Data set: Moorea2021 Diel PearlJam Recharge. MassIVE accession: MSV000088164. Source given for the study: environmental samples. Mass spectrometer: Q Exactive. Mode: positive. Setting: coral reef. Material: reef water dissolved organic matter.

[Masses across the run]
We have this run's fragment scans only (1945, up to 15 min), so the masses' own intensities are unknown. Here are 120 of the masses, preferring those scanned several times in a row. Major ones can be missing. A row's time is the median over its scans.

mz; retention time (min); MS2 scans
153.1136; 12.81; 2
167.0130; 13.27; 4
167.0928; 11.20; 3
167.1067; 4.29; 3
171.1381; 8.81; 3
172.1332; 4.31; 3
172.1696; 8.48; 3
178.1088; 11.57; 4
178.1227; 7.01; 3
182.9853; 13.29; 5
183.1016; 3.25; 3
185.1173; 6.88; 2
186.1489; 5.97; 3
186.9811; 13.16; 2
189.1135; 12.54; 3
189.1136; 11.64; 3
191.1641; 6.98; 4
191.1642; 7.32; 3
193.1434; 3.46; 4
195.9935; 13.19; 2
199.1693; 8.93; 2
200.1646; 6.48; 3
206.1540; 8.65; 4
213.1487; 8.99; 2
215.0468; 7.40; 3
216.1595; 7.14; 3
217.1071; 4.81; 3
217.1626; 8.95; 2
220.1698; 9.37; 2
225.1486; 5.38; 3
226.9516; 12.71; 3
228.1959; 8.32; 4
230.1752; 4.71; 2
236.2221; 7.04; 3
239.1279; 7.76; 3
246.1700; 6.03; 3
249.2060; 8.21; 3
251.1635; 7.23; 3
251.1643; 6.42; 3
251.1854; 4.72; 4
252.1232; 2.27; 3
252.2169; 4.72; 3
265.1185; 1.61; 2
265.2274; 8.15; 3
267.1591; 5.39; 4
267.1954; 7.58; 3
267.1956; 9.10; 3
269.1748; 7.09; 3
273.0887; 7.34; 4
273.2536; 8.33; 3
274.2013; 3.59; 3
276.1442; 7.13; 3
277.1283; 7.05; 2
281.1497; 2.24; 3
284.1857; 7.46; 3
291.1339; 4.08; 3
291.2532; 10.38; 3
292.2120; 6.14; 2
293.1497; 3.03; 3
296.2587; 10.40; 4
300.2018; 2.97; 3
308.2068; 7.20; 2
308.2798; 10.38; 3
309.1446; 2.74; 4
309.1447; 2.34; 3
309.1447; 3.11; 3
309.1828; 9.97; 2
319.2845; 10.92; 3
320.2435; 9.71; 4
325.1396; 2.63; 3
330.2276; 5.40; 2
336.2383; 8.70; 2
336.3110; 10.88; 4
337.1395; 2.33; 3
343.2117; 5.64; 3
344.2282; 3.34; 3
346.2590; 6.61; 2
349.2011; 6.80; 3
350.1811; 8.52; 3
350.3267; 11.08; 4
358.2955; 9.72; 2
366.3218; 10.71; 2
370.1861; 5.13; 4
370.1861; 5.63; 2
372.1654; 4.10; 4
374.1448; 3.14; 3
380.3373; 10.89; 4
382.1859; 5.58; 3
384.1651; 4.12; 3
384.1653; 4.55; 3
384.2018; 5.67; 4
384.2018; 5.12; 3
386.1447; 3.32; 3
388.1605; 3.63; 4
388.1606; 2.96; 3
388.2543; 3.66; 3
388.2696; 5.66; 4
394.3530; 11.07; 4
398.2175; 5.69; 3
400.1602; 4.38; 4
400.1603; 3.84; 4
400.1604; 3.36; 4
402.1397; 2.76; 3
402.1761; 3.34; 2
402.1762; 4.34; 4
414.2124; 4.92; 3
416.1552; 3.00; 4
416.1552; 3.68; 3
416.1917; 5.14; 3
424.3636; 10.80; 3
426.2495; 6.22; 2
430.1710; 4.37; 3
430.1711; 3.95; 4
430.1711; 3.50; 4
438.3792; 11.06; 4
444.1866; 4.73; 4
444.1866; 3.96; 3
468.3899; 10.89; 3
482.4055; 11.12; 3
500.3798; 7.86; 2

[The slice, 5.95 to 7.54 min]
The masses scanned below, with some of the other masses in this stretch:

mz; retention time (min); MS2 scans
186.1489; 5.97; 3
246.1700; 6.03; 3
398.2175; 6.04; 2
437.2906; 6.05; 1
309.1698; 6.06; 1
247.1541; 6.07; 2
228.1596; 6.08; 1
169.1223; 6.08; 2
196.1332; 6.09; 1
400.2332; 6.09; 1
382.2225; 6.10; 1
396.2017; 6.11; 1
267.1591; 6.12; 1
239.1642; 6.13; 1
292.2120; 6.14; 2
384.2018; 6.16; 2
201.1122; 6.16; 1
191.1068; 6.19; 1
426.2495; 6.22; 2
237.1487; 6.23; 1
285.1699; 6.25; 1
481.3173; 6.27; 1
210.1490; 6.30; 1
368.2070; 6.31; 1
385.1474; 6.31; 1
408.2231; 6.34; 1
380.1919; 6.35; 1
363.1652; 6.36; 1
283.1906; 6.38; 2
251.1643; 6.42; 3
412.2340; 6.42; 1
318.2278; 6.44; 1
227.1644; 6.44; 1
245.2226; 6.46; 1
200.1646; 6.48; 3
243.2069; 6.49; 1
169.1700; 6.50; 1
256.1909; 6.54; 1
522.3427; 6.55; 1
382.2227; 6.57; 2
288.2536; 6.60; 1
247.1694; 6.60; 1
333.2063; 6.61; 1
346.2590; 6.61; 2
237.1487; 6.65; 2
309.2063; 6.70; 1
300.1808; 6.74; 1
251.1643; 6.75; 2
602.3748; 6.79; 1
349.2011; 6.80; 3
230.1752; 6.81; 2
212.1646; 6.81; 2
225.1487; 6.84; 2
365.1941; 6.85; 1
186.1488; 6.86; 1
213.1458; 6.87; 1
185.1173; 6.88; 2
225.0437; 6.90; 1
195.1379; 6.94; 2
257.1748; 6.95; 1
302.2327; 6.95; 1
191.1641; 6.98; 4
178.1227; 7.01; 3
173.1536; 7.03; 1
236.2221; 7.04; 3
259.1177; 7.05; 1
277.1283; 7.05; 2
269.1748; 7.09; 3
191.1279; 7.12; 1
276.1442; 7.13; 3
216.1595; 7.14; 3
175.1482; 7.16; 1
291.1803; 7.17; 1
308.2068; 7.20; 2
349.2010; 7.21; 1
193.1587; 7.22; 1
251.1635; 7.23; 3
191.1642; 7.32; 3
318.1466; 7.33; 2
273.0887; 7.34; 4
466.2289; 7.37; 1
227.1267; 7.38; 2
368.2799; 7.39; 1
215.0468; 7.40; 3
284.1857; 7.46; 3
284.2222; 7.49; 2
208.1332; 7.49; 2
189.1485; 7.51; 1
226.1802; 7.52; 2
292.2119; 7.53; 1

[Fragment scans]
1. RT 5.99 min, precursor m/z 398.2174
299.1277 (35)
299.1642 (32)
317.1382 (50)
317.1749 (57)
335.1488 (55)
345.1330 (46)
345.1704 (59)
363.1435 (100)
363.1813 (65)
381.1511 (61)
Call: C20H32NO7+; most likely C20H28O7 as [M+NH4]+. No structure assigned. (p = 0.95).
Annotated peaks:
  299.1277 C18H19O4+
  299.1642 C19H23O3+
  317.1382 C18H21O5+
  317.1749 C19H25O4+
  335.1488 C18H23O6+
  345.1704 C20H25O5+ (loss of 2 H2O + NH3)
  363.1813 C20H27O6+ (loss of H2O + NH3)

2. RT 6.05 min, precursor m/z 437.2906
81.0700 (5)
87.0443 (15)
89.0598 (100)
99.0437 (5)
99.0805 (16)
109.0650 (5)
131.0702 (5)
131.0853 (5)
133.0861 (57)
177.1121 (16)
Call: Candidate ion formulas, none certain: C25H41O6+, score 0.76. If C25H41O6+: fragments: 131.0853 C10H11+, 131.0702 C6H11O3+, 109.0650 C7H9O+, 99.0805 C6H11O+, 99.0437 C5H7O2+, 87.0443 C4H7O2+, 81.0700 C6H9+. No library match.

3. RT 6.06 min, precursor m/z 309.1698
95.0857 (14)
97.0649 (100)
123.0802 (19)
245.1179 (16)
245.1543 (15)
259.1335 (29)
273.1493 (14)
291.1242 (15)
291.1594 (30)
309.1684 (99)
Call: Ion formula C17H25O5+; adduct and structure open. (p = 0.99).
Annotated peaks:
  95.0857 C7H11+
  97.0649 C6H9O+
  123.0802 C8H11O+
  245.1179 C15H17O3+
  245.1543 C16H21O2+ (loss of CH2O2 + H2O)
  259.1335 C16H19O3+
  273.1493 C17H21O3+ (loss of 2 H2O)
  291.1594 C17H23O4+ (loss of H2O)
  309.1684 C17H25O5+ precursor

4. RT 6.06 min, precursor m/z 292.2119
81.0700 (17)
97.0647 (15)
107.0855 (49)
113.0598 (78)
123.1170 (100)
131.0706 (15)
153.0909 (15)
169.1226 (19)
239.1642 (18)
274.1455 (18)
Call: Tentative composition C14H30NO5+. (p = 0.76).
Annotated peaks:
  81.0700 C6H9+
  97.0647 C6H9O+
  107.0855 C8H11+
  113.0598 C6H9O2+
  123.1170 C9H15+
  131.0706 C6H11O3+
  153.0909 C9H13O2+
  239.1642 C14H23O3+ (loss of 2 H2O + NH3)

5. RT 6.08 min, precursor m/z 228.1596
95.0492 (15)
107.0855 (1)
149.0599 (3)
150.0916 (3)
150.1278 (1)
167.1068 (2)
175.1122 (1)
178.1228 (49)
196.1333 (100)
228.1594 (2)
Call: Ion formula C12H22NO3+; adduct and structure open. (p = 1.00).
Annotated peaks:
  95.0492 C6H7O+
  178.1228 C11H16NO+
  196.1333 C11H18NO2+ (loss of CH4O)
  228.1594 C12H22NO3+ precursor

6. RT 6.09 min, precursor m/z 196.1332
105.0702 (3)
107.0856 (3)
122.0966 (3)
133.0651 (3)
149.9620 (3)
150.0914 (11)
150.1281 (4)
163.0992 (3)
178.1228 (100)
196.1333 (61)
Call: Ion formula C11H18NO2+; adduct and structure open. (p = 1.00).
Annotated peaks:
  150.0914 C9H12NO+ (loss of C2H6O)
  150.1281 C10H16N+ (loss of CH2O2)
  178.1228 C11H16NO+ (loss of H2O)
  196.1333 C11H18NO2+ precursor

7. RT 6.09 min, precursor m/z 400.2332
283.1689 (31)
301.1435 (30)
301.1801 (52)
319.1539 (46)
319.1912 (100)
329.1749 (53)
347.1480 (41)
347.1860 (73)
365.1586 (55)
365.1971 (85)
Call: C20H34NO7+; most likely C20H30O7 as [M+NH4]+. No structure assigned. (p = 0.90).
Annotated peaks:
  283.1689 C19H23O2+
  301.1435 C18H21O4+
  301.1801 C19H25O3+
  319.1539 C18H23O5+
  319.1912 C19H27O4+
  329.1749 C20H25O4+
  347.1860 C20H27O5+ (loss of 2 H2O + NH3)
  365.1971 C20H29O6+ (loss of H2O + NH3)

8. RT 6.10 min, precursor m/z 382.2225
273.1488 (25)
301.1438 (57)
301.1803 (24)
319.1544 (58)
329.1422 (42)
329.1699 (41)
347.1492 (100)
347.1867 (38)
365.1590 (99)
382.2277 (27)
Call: C20H32NO6+; most likely C20H28O6 as [M+NH4]+. No structure assigned. (p = 0.88).
Annotated peaks:
  273.1488 C17H21O3+
  301.1438 C18H21O4+
  301.1803 C19H25O3+
  319.1544 C18H23O5+
  347.1867 C20H27O5+ (loss of H2O + NH3)

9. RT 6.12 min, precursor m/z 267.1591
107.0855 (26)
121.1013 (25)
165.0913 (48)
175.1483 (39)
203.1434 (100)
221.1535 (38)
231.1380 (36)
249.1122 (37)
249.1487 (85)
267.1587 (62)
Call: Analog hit: parthenolide | C=C1C(=O)OC2C1CCC(C)=CCCC1(C)OC21 | [M+H]+ | delta +18.0106 | +H2O. (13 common, 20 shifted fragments) That gives C15H23O4+. Treat the relationship as a lead only.
Annotated peaks:
  107.0855 C8H11+
  121.1013 C9H13+
  165.0913 C10H13O2+
  175.1483 C13H19+ (loss of C2H4O4)
  203.1434 C14H19O+ (loss of CH2O2 + H2O)
  221.1535 C14H21O2+ (loss of CH2O2)
  231.1380 C15H19O2+ (loss of 2 H2O)
  249.1487 C15H21O3+ (loss of H2O)
  267.1587 C15H23O4+ precursor

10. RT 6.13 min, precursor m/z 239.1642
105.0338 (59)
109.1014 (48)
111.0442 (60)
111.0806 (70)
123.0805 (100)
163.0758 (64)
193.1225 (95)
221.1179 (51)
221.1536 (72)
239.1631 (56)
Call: Ion formula C14H23O3+; adduct and structure open. (p = 1.00).
Annotated peaks:
  105.0338 C7H5O+
  109.1014 C8H13+
  111.0442 C6H7O2+
  111.0806 C7H11O+
  123.0805 C8H11O+
  193.1225 C12H17O2+ (loss of C2H6O)
  221.1536 C14H21O2+ (loss of H2O)
  239.1631 C14H23O3+ precursor

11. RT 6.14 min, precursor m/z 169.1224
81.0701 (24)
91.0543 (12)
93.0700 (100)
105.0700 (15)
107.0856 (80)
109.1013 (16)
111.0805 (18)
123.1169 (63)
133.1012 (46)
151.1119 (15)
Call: C10H17O2+; most likely C10H16O2 as [M+H]+. No structure assigned. (p = 0.98). Likely class: Lactones.
Annotated peaks:
  81.0701 C6H9+ (loss of C4H8O2)
  91.0543 C7H7+
  93.0700 C7H9+ (loss of C3H8O2)
  105.0700 C8H9+
  107.0856 C8H11+ (loss of C2H6O2)
  109.1013 C8H13+ (loss of C2H4O2)
  111.0805 C7H11O+ (loss of C3H6O)
  123.1169 C9H15+ (loss of CH2O2)
  133.1012 C10H13+ (loss of 2 H2O)
  151.1119 C10H15O+ (loss of H2O)

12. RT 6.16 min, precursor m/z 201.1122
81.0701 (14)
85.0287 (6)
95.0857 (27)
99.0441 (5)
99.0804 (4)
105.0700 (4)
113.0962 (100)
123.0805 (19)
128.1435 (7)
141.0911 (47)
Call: C10H17O4+; most likely C10H16O4 as [M+H]+. No structure assigned. (p = 0.87).
Annotated peaks:
  81.0701 C6H9+
  85.0287 C4H5O2+
  95.0857 C7H11+
  99.0441 C5H7O2+
  99.0804 C6H11O+
  113.0962 C7H13O+ (loss of C3H4O3)
  123.0805 C8H11O+ (loss of C2H6O3)
  141.0911 C8H13O2+ (loss of C2H4O2)

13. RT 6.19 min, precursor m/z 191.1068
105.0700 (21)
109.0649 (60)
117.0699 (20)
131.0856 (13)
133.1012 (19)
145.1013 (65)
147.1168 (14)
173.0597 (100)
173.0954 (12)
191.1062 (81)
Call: Ion formula C12H15O2+; adduct and structure open. (p = 1.00).
Annotated peaks:
  105.0700 C8H9+ (loss of C4H6O2)
  109.0649 C7H9O+ (loss of C5H6O)
  117.0699 C9H9+ (loss of C3H6O2)
  131.0856 C10H11+ (loss of C2H4O2)
  133.1012 C10H13+ (loss of C2H2O2)
  145.1013 C11H13+ (loss of CH2O2)
  147.1168 C11H15+ (loss of CO2)
  173.0954 C12H13O+ (loss of H2O)
  191.1062 C12H15O2+ precursor

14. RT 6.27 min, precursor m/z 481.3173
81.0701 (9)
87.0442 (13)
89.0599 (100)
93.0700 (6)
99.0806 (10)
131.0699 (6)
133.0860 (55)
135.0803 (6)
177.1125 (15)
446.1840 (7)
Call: Fragments with one fitting formula: 135.0803 C9H11O+, 133.0860 C6H13O3+, 131.0699 C6H11O3+, 99.0806 C6H11O+, 93.0700 C7H9+, 89.0599 C4H9O2+, 87.0442 C4H7O2+, 81.0701 C6H9+. Possible markers: 133.0860 (polyethylene glycol unit), 89.0599 (polyethylene glycol unit). Candidate ion formulas, none certain: C27H45O7+, score 0.35. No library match.

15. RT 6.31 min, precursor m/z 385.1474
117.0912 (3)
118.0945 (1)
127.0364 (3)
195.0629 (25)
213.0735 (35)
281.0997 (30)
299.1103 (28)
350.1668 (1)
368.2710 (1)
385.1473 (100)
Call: [M+Na]+ of C16H26O9, probably CC(O)CC(=O)OC(C)CC(=O)OC(C)CC(=O)OC(C)CC(=O)O. (p = 0.78). Likely class: Carboxylic acids and derivatives.
Ranked candidates for C16H26O9 [M+Na]+:
  CC(O)CC(=O)OC(C)CC(=O)OC(C)CC(=O)OC(C)CC(=O)O (0.78)
  other (0.22)
Annotated peaks:
  117.0912 C6H13O2+
  127.0364 C4H8NaO3+
  195.0629 C8H12NaO4+
  213.0735 C8H14NaO5+
  281.0997 C12H18NaO6+
  299.1103 C12H20NaO7+ (loss of C4H6O2)
  385.1473 C16H26NaO9+ precursor

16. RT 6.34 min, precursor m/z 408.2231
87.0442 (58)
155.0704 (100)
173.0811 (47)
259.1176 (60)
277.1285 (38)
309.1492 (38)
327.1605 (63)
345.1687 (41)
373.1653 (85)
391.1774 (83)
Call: Ion formula C18H34NO9+; adduct and structure open. A better scan would help confirm this.

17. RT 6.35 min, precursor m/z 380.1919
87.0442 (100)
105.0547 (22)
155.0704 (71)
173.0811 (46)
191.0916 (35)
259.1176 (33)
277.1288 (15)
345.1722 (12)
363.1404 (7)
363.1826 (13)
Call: Comes out with scan 15, and together they fit one molecule, C16H26O9, as [M+Na]+ there and [M+NH4]+ here. [M+NH4]+ of C16H26O9, probably CC(O)CC(=O)OC(C)CC(=O)OC(C)CC(=O)OC(C)CC(=O)O. (p = 0.70). Likely class: Carboxylic acids and derivatives.
Ranked candidates for C16H26O9 [M+NH4]+:
  CC(O)CC(=O)OC(C)CC(=O)OC(C)CC(=O)OC(C)CC(=O)O (0.70)
  other (0.30)
Annotated peaks:
  87.0442 C4H7O2+
  105.0547 C4H9O3+
  155.0704 C8H11O3+
  173.0811 C8H13O4+
  191.0916 C8H15O5+
  259.1176 C12H19O6+
  277.1288 C12H21O7+

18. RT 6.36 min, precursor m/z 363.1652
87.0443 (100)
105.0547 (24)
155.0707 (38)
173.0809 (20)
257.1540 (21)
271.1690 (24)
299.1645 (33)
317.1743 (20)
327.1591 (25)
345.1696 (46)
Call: Appears at about the same time as scan 15, and together they fit one molecule, C16H26O9, as [M+Na]+ there and [M+H]+ here. [M+H]+ of C16H26O9; a weak lead is CC(O)CC(=O)OC(C)CC(=O)OC(C)CC(=O)OC(C)CC(=O)O or something close to it. (p = 0.51).
Ranked candidates for C16H26O9 [M+H]+:
  CC(O)CC(=O)OC(C)CC(=O)OC(C)CC(=O)OC(C)CC(=O)O (0.35)
  other (0.65)
Annotated peaks:
  87.0443 C4H7O2+
  105.0547 C4H9O3+
  155.0707 C8H11O3+
  173.0809 C8H13O4+

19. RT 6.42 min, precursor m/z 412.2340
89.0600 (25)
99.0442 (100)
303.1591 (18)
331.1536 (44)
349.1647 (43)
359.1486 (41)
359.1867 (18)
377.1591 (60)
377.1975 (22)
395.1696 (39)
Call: Tentative composition C21H34NO7+. (p = 0.76).
Annotated peaks:
  89.0600 C4H9O2+
  99.0442 C5H7O2+
  303.1591 C18H23O4+
  331.1536 C19H23O5+
  349.1647 C19H25O6+
  359.1867 C21H27O5+ (loss of 2 H2O + NH3)

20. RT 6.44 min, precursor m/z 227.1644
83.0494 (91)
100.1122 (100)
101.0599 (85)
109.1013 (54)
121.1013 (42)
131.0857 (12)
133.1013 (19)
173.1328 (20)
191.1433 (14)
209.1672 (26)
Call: C13H23O3+; most likely C13H22O3 as [M+H]+. No structure assigned. (p = 0.90).
Annotated peaks:
  83.0494 C5H7O+
  101.0599 C5H9O2+
  109.1013 C8H13+
  121.1013 C9H13+
  131.0857 C10H11+
  133.1013 C10H13+
  173.1328 C13H17+ (loss of 3 H2O)
  191.1433 C13H19O+ (loss of 2 H2O)

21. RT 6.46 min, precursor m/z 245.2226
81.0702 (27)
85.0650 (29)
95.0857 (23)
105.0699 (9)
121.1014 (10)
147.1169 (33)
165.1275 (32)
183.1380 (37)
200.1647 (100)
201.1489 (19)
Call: Losses from the precursor: C2H7N to 200.1647. Fragments with one fitting formula: 95.0857 C7H11+, 85.0650 C5H9O+, 81.0702 C6H9+. Candidate ion formulas, none certain: C13H29N2O2+, score 0.13. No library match.

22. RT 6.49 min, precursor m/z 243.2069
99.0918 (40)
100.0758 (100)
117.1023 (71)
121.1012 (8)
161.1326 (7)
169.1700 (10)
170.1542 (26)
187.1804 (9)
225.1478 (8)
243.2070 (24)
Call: C13H27N2O2+; most likely C13H26N2O2 as [M+H]+. No structure assigned. (p = 0.98).
Annotated peaks:
  99.0918 C5H11N2+
  100.0758 C5H10NO+
  117.1023 C5H13N2O+
  121.1012 C9H13+
  161.1326 C12H17+
  169.1700 C10H21N2+ (loss of C3H6O2)
  170.1542 C10H20NO+ (loss of C3H7NO)
  187.1804 C10H23N2O+ (loss of C3H4O)
  243.2070 C13H27N2O2+ precursor

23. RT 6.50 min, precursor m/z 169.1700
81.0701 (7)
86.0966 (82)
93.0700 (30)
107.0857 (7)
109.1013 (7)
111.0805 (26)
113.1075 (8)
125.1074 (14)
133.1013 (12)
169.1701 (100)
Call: C10H21N2+; most likely C10H20N2 as [M+H]+. No structure assigned. (p = 0.86).
Annotated peaks:
  81.0701 C6H9+ (loss of C4H12N2)
  86.0966 C5H12N+ (loss of C5H9N)
  109.1013 C8H13+ (loss of C2H8N2)
  113.1075 C6H13N2+ (loss of C4H8)
  125.1074 C7H13N2+ (loss of C3H8)
  169.1701 C10H21N2+ precursor

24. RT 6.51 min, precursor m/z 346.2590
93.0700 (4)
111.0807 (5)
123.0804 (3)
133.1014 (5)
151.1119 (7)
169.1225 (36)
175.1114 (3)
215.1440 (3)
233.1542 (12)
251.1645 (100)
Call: C18H36NO5+; most likely C18H32O5 as [M+NH4]+. No structure assigned. (p = 0.84).
Annotated peaks:
  111.0807 C7H11O+
  133.1014 C10H13+
  151.1119 C10H15O+
  169.1225 C10H17O2+
  233.1542 C15H21O2+
  251.1645 C15H23O3+

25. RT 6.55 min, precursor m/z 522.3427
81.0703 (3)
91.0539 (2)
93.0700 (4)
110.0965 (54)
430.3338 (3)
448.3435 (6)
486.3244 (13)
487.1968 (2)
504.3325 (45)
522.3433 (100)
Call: Ion formula C29H48NO7+; adduct and structure open. (p = 1.00).
Annotated peaks:
  81.0703 C6H9+
  91.0539 C7H7+
  93.0700 C7H9+
  110.0965 C7H12N+
  448.3435 C27H46NO4+ (loss of C2H2O3)
  504.3325 C29H46NO6+ (loss of H2O)
  522.3433 C29H48NO7+ precursor

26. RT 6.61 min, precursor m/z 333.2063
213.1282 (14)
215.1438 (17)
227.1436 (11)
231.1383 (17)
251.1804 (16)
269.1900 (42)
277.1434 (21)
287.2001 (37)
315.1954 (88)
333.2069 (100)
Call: Ion formula C20H29O4+; adduct and structure open. (p = 1.00).
Annotated peaks:
  213.1282 C15H17O+
  215.1438 C15H19O+
  227.1436 C16H19O+
  231.1383 C15H19O2+
  251.1804 C19H23+
  269.1900 C19H25O+ (loss of CH2O2 + H2O)
  277.1434 C16H21O4+ (loss of C4H8)
  287.2001 C19H27O2+ (loss of CH2O2)
  315.1954 C20H27O3+ (loss of H2O)
  333.2069 C20H29O4+ precursor

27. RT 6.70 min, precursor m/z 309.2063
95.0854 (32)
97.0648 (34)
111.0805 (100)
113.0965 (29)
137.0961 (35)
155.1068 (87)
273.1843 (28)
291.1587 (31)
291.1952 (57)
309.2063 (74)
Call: Ion formula C18H29O4+; adduct and structure open. (p = 0.99).
Annotated peaks:
  95.0854 C7H11+
  97.0648 C6H9O+
  111.0805 C7H11O+
  113.0965 C7H13O+
  137.0961 C9H13O+
  155.1068 C9H15O2+
  273.1843 C18H25O2+ (loss of 2 H2O)
  291.1952 C18H27O3+ (loss of H2O)
  309.2063 C18H29O4+ precursor

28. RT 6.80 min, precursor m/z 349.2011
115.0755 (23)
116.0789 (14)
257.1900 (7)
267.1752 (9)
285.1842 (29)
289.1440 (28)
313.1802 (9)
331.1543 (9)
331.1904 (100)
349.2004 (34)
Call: C20H29O5+; most likely C20H28O5 as [M+H]+. No structure assigned. (p = 0.94).
Annotated peaks:
  115.0755 C6H11O2+
  257.1900 C18H25O+ (loss of C2H4O4)
  267.1752 C19H23O+
  285.1842 C19H25O2+ (loss of CH2O2 + H2O)
  289.1440 C17H21O4+ (loss of C3H8O)
  313.1802 C20H25O3+ (loss of 2 H2O)
  331.1904 C20H27O4+ (loss of H2O)
  349.2004 C20H29O5+ precursor

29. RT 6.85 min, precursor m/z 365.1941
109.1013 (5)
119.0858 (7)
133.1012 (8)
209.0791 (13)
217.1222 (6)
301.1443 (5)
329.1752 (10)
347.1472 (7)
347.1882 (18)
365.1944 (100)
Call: Fragments with one fitting formula: 133.1012 C10H13+, 119.0858 C9H11+, 109.1013 C8H13+. No formula scored well. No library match.

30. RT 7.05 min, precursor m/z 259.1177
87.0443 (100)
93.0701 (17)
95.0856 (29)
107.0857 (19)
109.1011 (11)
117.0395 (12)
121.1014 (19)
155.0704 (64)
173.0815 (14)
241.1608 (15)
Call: C12H19O6+; most likely C12H18O6 as [M+H]+. No structure assigned. (p = 0.83).
Ranked candidates:
  4,8,12-trimethyl-1,5,9-trioxacyclododecane-2,6,10-trione, CC1CC(=O)OC(C)CC(=O)OC(C)CC(=O)O1 as [M+H]+ (0.34)
  CC(=O)C1(C)CC2(O)OC(C)(C(C)=O)OC2(C)O1 as [M+H]+ (0.09)
  3,6,9-triethyl-1,4,7-trioxonane-2,5,8-trione, CCC1OC(=O)C(CC)OC(=O)C(CC)OC1=O as [M+H]+ (0.06)
  3,8,12-trimethyl-1,5,9-trioxacyclododecane-2,6,10-trione, CC1CC(=O)OCC(C)C(=O)OC(C)CC(=O)O1 as [M+H]+ (0.04)
  3R-[3R-(3R-Hydroxybutyryloxy)-butyryloxy)buteric acid, CC(O)CC(=O)OC(C)CC(=O)OC(C)CC(=O)O as [M+H-H2O]+ (0.03)
  other (0.44)
Annotated peaks:
  87.0443 C4H7O2+
  93.0701 C7H9+
  95.0856 C7H11+
  107.0857 C8H11+
  109.1011 C8H13+
  121.1014 C9H13+
  155.0704 C8H11O3+
  173.0815 C8H13O4+ (loss of C4H6O2)

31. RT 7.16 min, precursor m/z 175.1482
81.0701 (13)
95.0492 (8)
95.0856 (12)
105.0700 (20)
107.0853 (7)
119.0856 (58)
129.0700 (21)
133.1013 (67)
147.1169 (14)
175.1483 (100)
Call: Ion formula C13H19+; adduct and structure open. (p = 1.00).
Ranked candidates for C13H20O [M+H-H2O]+:
  2,5,5-trimethyl-1,3,6,7-tetrahydronaphthalen-2-ol, CC1(O)CC=C2C(=CCCC2(C)C)C1 (0.12)
  CC1=CC2=CC(O)CC(C)(C)C2CC1 (in silico) (0.03)
  other (0.85)
Annotated peaks:
  81.0701 C6H9+ (loss of C7H10)
  95.0856 C7H11+ (loss of C6H8)
  105.0700 C8H9+ (loss of C5H10)
  107.0853 C8H11+ (loss of C5H8)
  119.0856 C9H11+ (loss of C4H8)
  133.1013 C10H13+ (loss of C3H6)
  147.1169 C11H15+ (loss of C2H4)
  175.1483 C13H19+ precursor

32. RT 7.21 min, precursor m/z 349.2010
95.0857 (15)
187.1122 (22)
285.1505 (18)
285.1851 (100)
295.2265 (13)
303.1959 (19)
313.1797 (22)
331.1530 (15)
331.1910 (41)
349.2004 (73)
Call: C20H29O5+; most likely C20H28O5 as [M+H]+. No structure assigned. (p = 0.91).
Annotated peaks:
  95.0857 C7H11+
  187.1122 C13H15O+
  285.1851 C19H25O2+ (loss of CH2O2 + H2O)
  303.1959 C19H27O3+ (loss of CH2O2)
  313.1797 C20H25O3+ (loss of 2 H2O)
  331.1910 C20H27O4+ (loss of H2O)
  349.2004 C20H29O5+ precursor

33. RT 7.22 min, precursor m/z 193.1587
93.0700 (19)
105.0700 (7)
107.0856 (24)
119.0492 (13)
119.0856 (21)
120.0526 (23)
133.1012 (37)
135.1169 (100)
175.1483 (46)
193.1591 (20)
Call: C13H21O+; most likely C13H20O as [M+H]+. No structure assigned. (p = 0.78).
Ranked candidates for C13H20O [M+H]+:
  Ionone, CC(=O)C=CC1C(C)=CCCC1(C)C (0.09)
  1-(3-methyl-6-prop-1-en-2-ylcyclohex-2-en-1-yl)propan-2-one, C=C(C)C1CCC(C)=CC1CC(C)=O (0.05)
  pseudoionone, CC(=O)C=CC=C(C)CCC=C(C)C (0.04)
  other (0.82)
Annotated peaks:
  93.0700 C7H9+
  105.0700 C8H9+ (loss of C5H12O)
  107.0856 C8H11+ (loss of C5H10O)
  119.0856 C9H11+ (loss of C4H10O)
  133.1012 C10H13+ (loss of C3H8O)
  135.1169 C10H15+ (loss of C3H6O)
  175.1483 C13H19+ (loss of H2O)
  193.1591 C13H21O+ precursor

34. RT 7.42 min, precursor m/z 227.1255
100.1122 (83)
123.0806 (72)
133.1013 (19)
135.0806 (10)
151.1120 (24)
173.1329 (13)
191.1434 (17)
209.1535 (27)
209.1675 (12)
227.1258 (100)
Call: Tentative composition C10H20NaO4+.

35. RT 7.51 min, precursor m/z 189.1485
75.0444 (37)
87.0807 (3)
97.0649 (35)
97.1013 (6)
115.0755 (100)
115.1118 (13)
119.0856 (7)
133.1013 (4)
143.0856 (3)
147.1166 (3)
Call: C10H21O3+; most likely C10H20O3 as [M+H]+. No structure assigned. (p = 0.96).
Annotated peaks:
  75.0444 C3H7O2+
  97.0649 C6H9O+
  97.1013 C7H13+ (loss of C3H8O3)
  115.0755 C6H11O2+ (loss of C4H10O)
  115.1118 C7H15O+ (loss of C3H6O2)
  119.0856 C9H11+

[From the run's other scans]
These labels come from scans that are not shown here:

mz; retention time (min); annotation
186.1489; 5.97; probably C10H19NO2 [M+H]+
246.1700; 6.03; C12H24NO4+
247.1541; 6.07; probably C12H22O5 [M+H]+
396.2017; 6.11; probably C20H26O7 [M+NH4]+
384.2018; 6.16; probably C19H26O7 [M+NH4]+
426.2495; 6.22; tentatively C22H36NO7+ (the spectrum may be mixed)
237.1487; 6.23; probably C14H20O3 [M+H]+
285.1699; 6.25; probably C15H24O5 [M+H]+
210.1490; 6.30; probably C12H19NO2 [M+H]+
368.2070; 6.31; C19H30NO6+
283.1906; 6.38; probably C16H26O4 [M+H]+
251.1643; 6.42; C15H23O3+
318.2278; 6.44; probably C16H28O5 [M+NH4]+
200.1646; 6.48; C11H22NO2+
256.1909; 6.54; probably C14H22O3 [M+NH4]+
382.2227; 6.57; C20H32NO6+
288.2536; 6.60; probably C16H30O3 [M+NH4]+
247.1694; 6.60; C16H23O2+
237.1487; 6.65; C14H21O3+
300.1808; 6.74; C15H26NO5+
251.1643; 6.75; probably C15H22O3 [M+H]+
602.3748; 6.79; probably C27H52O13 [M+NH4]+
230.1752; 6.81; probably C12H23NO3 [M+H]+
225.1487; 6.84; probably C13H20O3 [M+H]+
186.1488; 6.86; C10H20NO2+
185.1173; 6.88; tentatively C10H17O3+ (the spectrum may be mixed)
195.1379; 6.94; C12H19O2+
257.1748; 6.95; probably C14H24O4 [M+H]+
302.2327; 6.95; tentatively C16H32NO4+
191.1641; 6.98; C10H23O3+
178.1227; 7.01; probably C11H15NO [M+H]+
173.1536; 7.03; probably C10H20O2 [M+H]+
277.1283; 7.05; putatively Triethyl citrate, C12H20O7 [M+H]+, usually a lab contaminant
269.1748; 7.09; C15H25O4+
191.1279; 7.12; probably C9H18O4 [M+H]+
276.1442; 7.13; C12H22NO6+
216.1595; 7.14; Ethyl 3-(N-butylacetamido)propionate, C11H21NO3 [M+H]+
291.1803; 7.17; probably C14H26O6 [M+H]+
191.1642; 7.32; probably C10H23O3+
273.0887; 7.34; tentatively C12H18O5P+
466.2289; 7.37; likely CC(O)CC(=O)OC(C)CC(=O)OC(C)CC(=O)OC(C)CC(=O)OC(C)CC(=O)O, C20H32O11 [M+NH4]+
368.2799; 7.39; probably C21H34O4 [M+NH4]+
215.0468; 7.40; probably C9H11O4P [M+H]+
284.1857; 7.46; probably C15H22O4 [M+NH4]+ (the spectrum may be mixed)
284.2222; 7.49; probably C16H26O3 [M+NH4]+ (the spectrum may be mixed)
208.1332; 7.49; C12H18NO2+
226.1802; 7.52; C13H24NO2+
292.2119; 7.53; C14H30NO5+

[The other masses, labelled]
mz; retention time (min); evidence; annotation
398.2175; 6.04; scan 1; probably C20H28O7 [M+NH4]+
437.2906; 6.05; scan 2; unlabelled
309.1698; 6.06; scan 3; C17H25O5+
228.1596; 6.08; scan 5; C12H22NO3+
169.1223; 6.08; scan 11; probably C10H16O2 [M+H]+
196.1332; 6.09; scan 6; C11H18NO2+
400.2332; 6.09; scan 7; probably C20H30O7 [M+NH4]+
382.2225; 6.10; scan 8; probably C20H28O6 [M+NH4]+
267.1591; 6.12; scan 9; C15H23O4+
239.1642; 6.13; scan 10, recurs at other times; C14H23O3+ (perhaps background, or a peak's tail)
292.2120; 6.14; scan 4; tentatively C14H30NO5+
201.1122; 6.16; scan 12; probably C10H16O4 [M+H]+
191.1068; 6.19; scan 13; C12H15O2+
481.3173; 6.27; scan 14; unlabelled
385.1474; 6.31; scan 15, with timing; probably [M+Na]+ of the molecule that gives 380.1919 (C16H26O9)
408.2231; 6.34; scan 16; probably C18H34NO9+
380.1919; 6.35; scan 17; likely CC(O)CC(=O)OC(C)CC(=O)OC(C)CC(=O)OC(C)CC(=O)O, C16H26O9 [M+NH4]+
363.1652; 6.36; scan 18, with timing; probably [M+H]+ of the molecule that gives 380.1919 (C16H26O9)
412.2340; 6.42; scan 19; tentatively C21H34NO7+
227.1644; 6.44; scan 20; probably C13H22O3 [M+H]+
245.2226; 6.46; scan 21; unlabelled
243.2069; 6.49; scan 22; probably C13H26N2O2 [M+H]+
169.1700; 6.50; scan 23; probably C10H20N2 [M+H]+
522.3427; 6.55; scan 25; C29H48NO7+
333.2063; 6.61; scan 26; C20H29O4+
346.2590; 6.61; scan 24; probably C18H32O5 [M+NH4]+
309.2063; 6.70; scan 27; C18H29O4+
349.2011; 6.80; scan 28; probably C20H28O5 [M+H]+
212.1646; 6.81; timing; probably [M+H-H2O]+ of the molecule that gives 230.1752 (C12H23NO3)
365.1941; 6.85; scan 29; unlabelled
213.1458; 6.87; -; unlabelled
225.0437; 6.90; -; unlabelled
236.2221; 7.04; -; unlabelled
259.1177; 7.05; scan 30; probably C12H18O6 [M+H]+
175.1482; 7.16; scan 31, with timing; probably [M+H-H2O]+ of the molecule that gives 193.1587 (C13H20O)
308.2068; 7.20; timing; probably [M+NH4]+ of the molecule that gives 291.1803 (C14H26O6)
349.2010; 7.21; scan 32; probably C20H28O5 [M+H]+
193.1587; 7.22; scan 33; probably C13H20O [M+H]+
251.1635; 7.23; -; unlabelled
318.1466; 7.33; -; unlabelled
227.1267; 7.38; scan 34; tentatively C10H20NaO4+
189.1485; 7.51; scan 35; probably C10H20O3 [M+H]+

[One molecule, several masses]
- At 6.35 min, 3 masses probably come from one molecule, likely CC(O)CC(=O)OC(C)CC(=O)OC(C)CC(=O)OC(C)CC(=O)O (C16H26O9): 380.1919 [M+NH4]+, 363.1652 [M+H]+ and 385.1474 [M+Na]+.
- At 6.81 min, 2 masses probably come from one molecule, C12H23NO3: 230.1752 [M+H]+ and 212.1646 [M+H-H2O]+.
- At 7.17 min, 2 masses probably come from one molecule, C14H26O6: 291.1803 [M+H]+ and 308.2068 [M+NH4]+.
- At 7.22 min, 2 masses probably come from one molecule, C13H20O: 193.1587 [M+H]+ and 175.1482 [M+H-H2O]+.